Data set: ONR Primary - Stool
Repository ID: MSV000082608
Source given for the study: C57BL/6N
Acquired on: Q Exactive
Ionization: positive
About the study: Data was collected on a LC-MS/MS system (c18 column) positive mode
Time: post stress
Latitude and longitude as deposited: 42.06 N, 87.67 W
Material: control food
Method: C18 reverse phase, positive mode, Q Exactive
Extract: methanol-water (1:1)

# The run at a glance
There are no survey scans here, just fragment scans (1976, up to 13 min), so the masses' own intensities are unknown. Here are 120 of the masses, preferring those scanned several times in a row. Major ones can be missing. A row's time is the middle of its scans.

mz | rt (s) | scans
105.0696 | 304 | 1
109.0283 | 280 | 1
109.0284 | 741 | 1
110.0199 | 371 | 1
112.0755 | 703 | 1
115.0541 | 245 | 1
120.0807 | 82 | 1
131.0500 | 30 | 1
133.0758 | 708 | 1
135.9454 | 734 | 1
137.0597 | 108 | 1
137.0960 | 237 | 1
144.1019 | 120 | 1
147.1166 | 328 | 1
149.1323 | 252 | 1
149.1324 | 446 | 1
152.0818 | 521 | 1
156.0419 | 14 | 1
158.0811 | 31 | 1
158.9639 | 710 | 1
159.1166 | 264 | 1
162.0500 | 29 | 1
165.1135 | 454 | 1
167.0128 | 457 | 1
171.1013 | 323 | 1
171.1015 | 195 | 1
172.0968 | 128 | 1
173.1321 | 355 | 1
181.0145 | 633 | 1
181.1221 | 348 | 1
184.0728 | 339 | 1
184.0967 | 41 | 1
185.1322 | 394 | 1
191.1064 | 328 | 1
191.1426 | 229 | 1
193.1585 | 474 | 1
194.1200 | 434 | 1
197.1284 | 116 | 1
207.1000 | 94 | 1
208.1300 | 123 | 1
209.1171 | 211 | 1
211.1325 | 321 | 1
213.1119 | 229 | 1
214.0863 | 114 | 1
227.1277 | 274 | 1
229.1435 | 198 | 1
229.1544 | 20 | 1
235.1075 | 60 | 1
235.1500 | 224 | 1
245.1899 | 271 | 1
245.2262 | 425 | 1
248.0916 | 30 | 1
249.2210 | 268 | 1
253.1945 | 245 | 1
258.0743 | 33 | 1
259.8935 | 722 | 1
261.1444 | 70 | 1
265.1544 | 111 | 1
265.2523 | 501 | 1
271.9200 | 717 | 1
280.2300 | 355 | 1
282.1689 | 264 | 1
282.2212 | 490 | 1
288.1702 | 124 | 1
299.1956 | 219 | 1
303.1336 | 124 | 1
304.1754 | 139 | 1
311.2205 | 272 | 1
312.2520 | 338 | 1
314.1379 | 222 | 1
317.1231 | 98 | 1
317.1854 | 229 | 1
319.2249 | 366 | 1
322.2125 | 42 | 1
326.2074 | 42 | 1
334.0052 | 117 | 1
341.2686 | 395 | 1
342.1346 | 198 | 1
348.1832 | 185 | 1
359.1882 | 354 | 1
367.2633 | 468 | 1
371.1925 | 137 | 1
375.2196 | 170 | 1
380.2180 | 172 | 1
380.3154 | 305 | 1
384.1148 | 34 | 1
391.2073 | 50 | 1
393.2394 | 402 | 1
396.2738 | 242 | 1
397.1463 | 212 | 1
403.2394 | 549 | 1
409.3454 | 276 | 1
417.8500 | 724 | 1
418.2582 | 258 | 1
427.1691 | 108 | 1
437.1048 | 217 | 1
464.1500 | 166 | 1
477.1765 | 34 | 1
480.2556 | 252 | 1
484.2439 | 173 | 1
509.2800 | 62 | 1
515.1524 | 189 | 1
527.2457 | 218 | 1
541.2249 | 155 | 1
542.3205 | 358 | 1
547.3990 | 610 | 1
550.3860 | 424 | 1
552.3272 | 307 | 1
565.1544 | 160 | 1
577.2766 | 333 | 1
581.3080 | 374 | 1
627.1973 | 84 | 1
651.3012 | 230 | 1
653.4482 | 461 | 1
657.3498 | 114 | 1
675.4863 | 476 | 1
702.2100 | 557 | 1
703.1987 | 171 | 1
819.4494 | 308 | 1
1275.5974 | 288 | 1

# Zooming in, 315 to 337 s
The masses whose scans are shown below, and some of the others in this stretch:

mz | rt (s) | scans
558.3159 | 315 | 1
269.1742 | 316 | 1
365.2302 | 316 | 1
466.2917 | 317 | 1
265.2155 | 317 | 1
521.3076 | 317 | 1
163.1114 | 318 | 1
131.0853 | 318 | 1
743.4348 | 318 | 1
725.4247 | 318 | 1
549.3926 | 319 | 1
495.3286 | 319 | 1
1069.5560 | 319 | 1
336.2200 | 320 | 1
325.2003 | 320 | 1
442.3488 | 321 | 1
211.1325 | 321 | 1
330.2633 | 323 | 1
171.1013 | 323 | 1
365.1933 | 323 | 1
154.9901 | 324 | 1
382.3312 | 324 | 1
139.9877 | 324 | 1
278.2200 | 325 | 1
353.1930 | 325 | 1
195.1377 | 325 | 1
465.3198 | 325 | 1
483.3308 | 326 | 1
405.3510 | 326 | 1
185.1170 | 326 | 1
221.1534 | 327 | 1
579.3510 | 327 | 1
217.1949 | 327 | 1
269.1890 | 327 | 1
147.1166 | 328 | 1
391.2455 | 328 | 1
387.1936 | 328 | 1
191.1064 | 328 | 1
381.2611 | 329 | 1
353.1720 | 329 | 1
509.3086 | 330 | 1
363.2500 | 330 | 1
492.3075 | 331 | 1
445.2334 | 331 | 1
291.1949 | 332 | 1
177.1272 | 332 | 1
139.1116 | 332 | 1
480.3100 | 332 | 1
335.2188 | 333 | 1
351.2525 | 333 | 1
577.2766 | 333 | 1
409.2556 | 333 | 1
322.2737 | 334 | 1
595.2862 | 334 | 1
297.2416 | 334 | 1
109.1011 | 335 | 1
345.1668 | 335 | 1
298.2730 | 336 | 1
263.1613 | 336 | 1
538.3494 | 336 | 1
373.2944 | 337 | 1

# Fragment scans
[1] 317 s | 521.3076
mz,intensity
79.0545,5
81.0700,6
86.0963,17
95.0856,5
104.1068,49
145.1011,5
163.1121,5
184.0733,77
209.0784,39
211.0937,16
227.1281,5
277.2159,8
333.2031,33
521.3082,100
Low-mass fragments fit 163.1121 C11H15O+, 104.1068 C5H14NO+, 86.0963 C5H12N+, 81.0700 C6H9+, 79.0545 C6H7+. Commonly read as 104.1068 (choline), though other structures fit.

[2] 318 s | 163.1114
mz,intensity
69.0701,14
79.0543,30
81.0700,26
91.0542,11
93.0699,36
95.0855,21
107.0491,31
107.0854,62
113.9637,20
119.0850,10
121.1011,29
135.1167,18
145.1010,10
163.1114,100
Ion formula C11H15O+; adduct and structure open.

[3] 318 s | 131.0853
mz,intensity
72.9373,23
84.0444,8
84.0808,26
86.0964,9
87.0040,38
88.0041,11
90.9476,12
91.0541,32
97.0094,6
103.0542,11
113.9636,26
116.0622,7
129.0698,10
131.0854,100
Precursor loses C2H4 to 103.0542. Low-mass fragments fit 129.0698 C10H9+, 103.0542 C8H7+, 91.0541 C7H7+. Commonly read as 91.0541 (benzyl or tropylium), though other structures fit.

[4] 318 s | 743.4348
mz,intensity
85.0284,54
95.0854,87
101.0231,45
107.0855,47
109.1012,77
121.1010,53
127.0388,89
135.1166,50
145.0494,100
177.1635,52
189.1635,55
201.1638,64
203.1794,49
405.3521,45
Low-mass fragments fit 127.0388 C6H7O3+, 121.1010 C9H13+, 109.1012 C8H13+, 95.0854 C7H11+, 85.0284 C4H5O2+. Ranked ion formulas (unconfirmed): C42H63O11+, score 0.66. If right, neutral C42H62O11, [M+H]+.

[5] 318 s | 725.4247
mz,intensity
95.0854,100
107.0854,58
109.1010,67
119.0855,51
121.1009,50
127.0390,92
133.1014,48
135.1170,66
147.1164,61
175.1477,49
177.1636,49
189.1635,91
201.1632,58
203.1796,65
Low-mass fragments fit 147.1164 C11H15+, 135.1170 C10H15+, 127.0390 C6H7O3+, 109.1010 C8H13+, 95.0854 C7H11+. Ranked ion formulas (unconfirmed): C42H61O10+, score 0.77. If right, neutral C42H60O10, [M+H]+.

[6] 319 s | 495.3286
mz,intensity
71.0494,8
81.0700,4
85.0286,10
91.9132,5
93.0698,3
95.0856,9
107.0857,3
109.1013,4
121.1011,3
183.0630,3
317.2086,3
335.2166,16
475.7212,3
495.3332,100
Low-mass fragments fit 109.1013 C8H13+, 95.0856 C7H11+, 85.0286 C4H5O2+, 81.0700 C6H9+, 71.0494 C4H7O+.

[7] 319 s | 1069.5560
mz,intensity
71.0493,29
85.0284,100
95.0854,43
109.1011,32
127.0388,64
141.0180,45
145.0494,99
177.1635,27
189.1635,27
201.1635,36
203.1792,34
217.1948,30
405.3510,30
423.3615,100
Likely Soyasaponin bg, CC1=C(O)C(=O)CC(OC2CC(C)(C)CC3C4=CCC5C6(C)CCC(OC7OC(C(=O)O)C(O)C(O)C7OC7OC(CO)C(O)C(O)C7OC7OC(C)C(O)C(O)C7O)C(C)(CO)C6CCC5(C)C4(C)CCC23C)O1 or a close isomer (C54H84O21, [M+H]+).
Candidates, with the chance of each: Soyasaponin bg, CC1=C(O)C(=O)CC(OC2CC(C)(C)CC3C4=CCC5C6(C)CCC(OC7OC(C(=O)O)C(O)C(O)C7OC7OC(CO)C(O)C(O)C7OC7OC(C)C(O)C(O)C7O)C(C)(CO)C6CCC5(C)C4(C)CCC23C)O1 as [M+H]+: 21%; Primulic acid, CC1OC(OC2C(OC3CCC4(C)C(CCC5(C)C4CC=C4C6CC(C)(C)CCC6(CO)C(O)CC45C)C3(C)C)OC(C(=O)O)C(OC3OC(COC4OC(CO)C(O)C(O)C4O)C(O)C(O)C3O)C2O)C(O)C(O)C1O as [M+H-2H2O]+: 3%; not listed: 76%

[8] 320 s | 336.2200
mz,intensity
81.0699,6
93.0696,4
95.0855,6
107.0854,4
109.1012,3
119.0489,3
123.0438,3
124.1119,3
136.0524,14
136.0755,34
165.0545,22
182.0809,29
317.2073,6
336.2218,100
Low-mass fragments fit 136.0755 C8H10NO+, 107.0854 C8H11+, 95.0855 C7H11+, 93.0696 C7H9+, 81.0699 C6H9+. Commonly read as 136.0755 (tyrosine immonium), though other structures fit. Ranked ion formulas (unconfirmed): C16H34NO4S+, score 0.87. If right, neutral C16H33NO4S, [M+H]+.

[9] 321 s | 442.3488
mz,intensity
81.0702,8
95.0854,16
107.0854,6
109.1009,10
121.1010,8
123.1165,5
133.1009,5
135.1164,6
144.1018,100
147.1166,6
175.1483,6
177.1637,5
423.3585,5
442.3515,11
Low-mass fragments fit 144.1018 C7H14NO2+, 121.1010 C9H13+, 109.1009 C8H13+, 95.0854 C7H11+, 81.0702 C6H9+.

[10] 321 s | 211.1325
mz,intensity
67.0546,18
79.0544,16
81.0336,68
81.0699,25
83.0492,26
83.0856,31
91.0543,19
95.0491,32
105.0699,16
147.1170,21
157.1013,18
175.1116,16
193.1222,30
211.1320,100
Fragment formulas: 193.1222 C12H17O2+, 95.0491 C6H7O+, 83.0856 C6H11+, 81.0336 C5H5O+. Ion formula C12H19O3+; adduct and structure open.

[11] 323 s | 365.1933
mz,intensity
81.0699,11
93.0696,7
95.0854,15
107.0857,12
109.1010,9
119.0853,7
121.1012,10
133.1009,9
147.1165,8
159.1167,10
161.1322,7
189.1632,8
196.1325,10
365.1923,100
Ion C18H30NaO6+, likely [M+Na]+ of C18H30O6; structure open. A better scan would help confirm this.

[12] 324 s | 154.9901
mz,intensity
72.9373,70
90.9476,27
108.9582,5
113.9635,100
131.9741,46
Reads as inorganic or metal-containing ion.

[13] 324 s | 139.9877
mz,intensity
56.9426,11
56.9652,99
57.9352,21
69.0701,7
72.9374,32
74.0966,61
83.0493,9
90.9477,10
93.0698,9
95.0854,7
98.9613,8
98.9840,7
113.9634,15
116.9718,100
Reads as inorganic or metal-containing ion. A better scan would help confirm this.

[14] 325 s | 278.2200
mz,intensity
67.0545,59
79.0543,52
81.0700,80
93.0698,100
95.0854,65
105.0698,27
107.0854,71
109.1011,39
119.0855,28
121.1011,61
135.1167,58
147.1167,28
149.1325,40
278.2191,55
Low-mass fragments fit 109.1011 C8H13+, 95.0854 C7H11+, 81.0700 C6H9+, 67.0545 C5H7+.

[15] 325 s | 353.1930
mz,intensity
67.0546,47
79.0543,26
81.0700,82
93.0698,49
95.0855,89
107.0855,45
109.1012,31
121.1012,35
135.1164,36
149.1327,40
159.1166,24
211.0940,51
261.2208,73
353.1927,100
Tentative composition C17H30NaO6+. The call may need more than this one scan.

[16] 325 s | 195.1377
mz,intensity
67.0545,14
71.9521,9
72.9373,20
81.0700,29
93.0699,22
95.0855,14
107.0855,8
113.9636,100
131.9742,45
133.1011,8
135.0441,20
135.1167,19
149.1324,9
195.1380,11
Precursor loses C2H4O2 to 135.1167. Ion C12H19O2+, likely [M+H]+ of C12H18O2; structure open. Some main peaks are unassigned, so the spectrum may be mixed.

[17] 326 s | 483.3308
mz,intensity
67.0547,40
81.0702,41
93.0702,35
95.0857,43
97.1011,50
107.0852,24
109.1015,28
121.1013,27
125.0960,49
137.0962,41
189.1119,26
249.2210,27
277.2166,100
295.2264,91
Tentative composition C27H47O7+. This ion alone may not settle the call.

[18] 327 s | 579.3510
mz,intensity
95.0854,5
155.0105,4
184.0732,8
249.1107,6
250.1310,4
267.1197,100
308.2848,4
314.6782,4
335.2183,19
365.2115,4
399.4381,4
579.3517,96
Tentative composition C32H51O9+. A better scan would help confirm this. Some main peaks are unassigned, so the spectrum may be mixed.

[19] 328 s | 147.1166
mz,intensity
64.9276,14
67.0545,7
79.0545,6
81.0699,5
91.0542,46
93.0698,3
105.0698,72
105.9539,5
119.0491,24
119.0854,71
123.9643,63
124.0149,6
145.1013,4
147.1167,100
Precursor loses C2H4 to 119.0854, C3H6 to 105.0698, C4H8 to 91.0542. Tentative composition C11H15+.

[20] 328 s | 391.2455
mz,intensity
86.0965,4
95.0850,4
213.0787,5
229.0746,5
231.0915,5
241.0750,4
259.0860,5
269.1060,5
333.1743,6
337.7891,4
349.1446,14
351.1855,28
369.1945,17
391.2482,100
Low-mass fragments fit 95.0850 C7H11+, 86.0965 C5H12N+. Commonly read as 86.0965 (leucine or isoleucine immonium), though other structures fit.

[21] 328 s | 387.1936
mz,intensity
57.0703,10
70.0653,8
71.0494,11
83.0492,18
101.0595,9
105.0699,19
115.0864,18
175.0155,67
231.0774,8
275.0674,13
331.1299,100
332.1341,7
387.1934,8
Tentative composition C21H27N2O5+.

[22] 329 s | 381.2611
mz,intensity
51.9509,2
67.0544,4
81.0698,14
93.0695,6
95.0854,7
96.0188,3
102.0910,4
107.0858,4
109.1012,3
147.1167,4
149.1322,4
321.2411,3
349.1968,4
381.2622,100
Precursor loses C2H4O2 to 321.2411. Low-mass fragments fit 107.0858 C8H11+, 95.0854 C7H11+, 93.0695 C7H9+, 81.0698 C6H9+, 67.0544 C5H7+.

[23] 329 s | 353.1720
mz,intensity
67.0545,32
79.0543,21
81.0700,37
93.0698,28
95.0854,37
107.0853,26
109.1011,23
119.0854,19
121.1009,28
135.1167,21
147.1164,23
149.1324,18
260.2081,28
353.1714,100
Ion C20H26NaO4+, likely [M+Na]+ of C20H26O4; structure open.

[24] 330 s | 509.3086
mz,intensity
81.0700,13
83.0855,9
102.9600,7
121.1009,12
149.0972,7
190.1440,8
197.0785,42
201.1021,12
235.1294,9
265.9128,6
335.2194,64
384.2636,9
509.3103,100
Low-mass fragments fit 121.1009 C9H13+, 83.0855 C6H11+, 81.0700 C6H9+.

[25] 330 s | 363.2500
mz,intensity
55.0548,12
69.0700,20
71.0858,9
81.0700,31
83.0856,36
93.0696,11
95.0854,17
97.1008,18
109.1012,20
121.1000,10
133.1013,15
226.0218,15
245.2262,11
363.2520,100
Low-mass fragments fit 109.1012 C8H13+, 97.1008 C7H13+, 83.0856 C6H11+, 81.0700 C6H9+, 69.0700 C5H9+. Ranked ion formulas (unconfirmed): C20H34F3O2+, score 0.23; C20H36NaO4+, score 0.15.

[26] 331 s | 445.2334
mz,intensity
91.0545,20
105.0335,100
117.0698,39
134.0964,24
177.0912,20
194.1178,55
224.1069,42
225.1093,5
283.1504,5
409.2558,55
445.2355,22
Precursor loses HCl to 409.2558. Low-mass fragments fit 134.0964 C9H12N+, 117.0698 C9H9+, 91.0545 C7H7+. Commonly read as 91.0545 (benzyl or tropylium), though other structures fit.

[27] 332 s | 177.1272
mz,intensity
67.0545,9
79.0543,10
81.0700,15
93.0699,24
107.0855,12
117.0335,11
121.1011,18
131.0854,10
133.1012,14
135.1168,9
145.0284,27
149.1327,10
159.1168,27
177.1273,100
Precursor loses H2O to 159.1168, CO to 149.1327, C2H2O to 135.1168, C2H6O to 131.0854. Ion formula C12H17O+; adduct and structure open.

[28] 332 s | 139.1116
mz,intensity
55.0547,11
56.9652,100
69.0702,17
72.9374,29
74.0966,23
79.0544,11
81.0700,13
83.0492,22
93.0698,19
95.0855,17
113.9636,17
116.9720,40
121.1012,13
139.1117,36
Precursor loses H2O to 121.1012, C2H6O to 93.0698, C4H8 to 83.0492. Ion C9H15O+, likely [M+H]+ of C9H14O; structure open. Some main peaks are unassigned, so the spectrum may be mixed.

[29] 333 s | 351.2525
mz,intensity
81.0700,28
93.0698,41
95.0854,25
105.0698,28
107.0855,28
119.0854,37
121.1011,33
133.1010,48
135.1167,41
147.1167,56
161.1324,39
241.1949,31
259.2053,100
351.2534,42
Assigned ions: 259.2053 C18H27O+, 147.1167 C11H15+, 133.1010 C10H13+. Ion C21H35O4+, likely [M+H]+ of C21H34O4; structure open.

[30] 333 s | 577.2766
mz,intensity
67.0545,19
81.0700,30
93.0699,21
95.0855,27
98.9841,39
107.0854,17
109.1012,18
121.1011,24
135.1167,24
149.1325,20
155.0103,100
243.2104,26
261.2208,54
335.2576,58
Tentative composition C27H46O11P+.

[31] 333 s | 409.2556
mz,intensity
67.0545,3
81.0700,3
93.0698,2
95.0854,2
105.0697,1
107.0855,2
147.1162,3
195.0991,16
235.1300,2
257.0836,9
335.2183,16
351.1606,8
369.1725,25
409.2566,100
Fragment formulas: 335.2183 C18H32NaO4+, 195.0991 C9H16NaO3+, 147.1162 C11H15+, 95.0854 C7H11+, 81.0700 C6H9+, 67.0545 C5H7+. Ion C21H38NaO6+, likely [M+Na]+ of C21H38O6; structure open.

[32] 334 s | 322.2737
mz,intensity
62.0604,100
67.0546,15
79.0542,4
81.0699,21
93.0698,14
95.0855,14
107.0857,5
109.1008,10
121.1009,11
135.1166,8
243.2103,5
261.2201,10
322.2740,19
Assigned product ions: 121.1009 C9H13+, 95.0855 C7H11+, 93.0698 C7H9+, 81.0699 C6H9+, 67.0546 C5H7+, 62.0604 C2H8NO+. A weak lead: NAE 18:3, C20H35NO2, [M+H]+.

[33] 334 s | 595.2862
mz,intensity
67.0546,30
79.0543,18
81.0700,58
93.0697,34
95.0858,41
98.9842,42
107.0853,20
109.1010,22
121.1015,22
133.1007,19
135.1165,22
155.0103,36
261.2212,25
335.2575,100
A weak lead: LPI 18:3, C27H47O12P, [M+H]+.

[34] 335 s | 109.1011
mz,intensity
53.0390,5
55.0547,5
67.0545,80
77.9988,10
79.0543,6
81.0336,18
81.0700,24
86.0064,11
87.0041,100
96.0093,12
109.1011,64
Precursor loses C2H4 to 81.0700, C3H6 to 67.0545. Peaks explained: 81.0700 C6H9+, 79.0543 C6H7+, 67.0545 C5H7+. Ion formula C8H13+; adduct and structure open.

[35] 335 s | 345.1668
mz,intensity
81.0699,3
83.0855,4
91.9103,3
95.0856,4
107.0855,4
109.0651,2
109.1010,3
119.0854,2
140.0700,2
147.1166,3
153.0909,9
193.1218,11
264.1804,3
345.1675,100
Assigned ions: 193.1218 C12H17O2+, 153.0909 C9H13O2+. Tentative composition C18H26NaO5+.
Candidates for C18H26O5 [M+Na]+, with the chance of each: Zeranol, CC1CCCC(O)CCCCCc2cc(O)cc(O)c2C(=O)O1: 9%; CC=CC=CC(O)=C1C(=O)C2(C)C(OCC)CC1C(C)(O)C2O: 4%; not listed: 87%

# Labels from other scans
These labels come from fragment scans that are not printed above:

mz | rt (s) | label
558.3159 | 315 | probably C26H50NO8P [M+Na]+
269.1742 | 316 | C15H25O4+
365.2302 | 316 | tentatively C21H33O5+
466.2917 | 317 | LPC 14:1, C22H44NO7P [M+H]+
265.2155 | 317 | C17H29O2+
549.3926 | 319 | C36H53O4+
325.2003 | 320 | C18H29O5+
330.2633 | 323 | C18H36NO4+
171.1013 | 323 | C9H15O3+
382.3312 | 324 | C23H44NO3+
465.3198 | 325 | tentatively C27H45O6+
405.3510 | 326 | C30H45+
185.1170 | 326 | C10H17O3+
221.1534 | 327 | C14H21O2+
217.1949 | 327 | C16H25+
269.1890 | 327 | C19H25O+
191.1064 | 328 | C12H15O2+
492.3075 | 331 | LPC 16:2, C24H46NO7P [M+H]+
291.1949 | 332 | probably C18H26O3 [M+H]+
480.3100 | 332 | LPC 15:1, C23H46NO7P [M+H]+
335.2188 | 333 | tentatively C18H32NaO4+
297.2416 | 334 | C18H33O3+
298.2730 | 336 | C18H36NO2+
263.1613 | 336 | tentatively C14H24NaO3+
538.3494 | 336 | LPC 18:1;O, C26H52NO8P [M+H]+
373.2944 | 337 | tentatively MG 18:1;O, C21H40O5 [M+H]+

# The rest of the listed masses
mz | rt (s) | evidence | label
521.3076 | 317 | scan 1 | unknown
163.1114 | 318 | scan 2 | C11H15O+
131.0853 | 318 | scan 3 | unknown
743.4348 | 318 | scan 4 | unknown
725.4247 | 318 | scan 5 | unknown
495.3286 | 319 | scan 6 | unknown
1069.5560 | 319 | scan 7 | likely Soyasaponin bg or an isomer, C54H84O21 [M+H]+
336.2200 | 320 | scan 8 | unknown
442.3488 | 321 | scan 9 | unknown
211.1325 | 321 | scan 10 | C12H19O3+
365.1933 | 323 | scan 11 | probably C18H30O6 [M+Na]+
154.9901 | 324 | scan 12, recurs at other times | probably an inorganic or metal-containing ion (perhaps background, or a peak's tail)
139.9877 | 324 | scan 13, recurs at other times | probably an inorganic or metal-containing ion (perhaps background, or a peak's tail)
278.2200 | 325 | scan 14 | unknown
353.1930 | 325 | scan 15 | tentatively C17H30NaO6+
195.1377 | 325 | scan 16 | probably C12H18O2 [M+H]+ (the spectrum may be mixed)
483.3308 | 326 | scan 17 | tentatively C27H47O7+
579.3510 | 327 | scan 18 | tentatively C32H51O9+ (the spectrum may be mixed)
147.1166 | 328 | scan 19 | tentatively C11H15+
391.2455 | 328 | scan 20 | unknown
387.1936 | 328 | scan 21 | tentatively C21H27N2O5+
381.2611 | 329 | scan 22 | unknown
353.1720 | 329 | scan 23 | probably C20H26O4 [M+Na]+
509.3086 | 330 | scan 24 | unknown
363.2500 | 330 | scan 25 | unknown
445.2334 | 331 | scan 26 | unknown
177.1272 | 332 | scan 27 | C12H17O+
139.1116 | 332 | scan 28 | probably C9H14O [M+H]+ (the spectrum may be mixed)
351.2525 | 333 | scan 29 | probably C21H34O4 [M+H]+
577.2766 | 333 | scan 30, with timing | probably [M+H-H2O]+ of the molecule that gives 595.2862 (tentatively LPI 18:3)
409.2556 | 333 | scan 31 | probably C21H38O6 [M+Na]+
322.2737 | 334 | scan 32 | tentatively NAE 18:3, C20H35NO2 [M+H]+
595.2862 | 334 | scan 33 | tentatively LPI 18:3, C27H47O12P [M+H]+
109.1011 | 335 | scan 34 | probably C8H13+
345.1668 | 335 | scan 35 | tentatively C18H26NaO5+

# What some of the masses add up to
- At 334 s, 2 masses probably come from one molecule, tentatively LPI 18:3 (C27H47O12P): 595.2862 [M+H]+ and 577.2766 [M+H-H2O]+.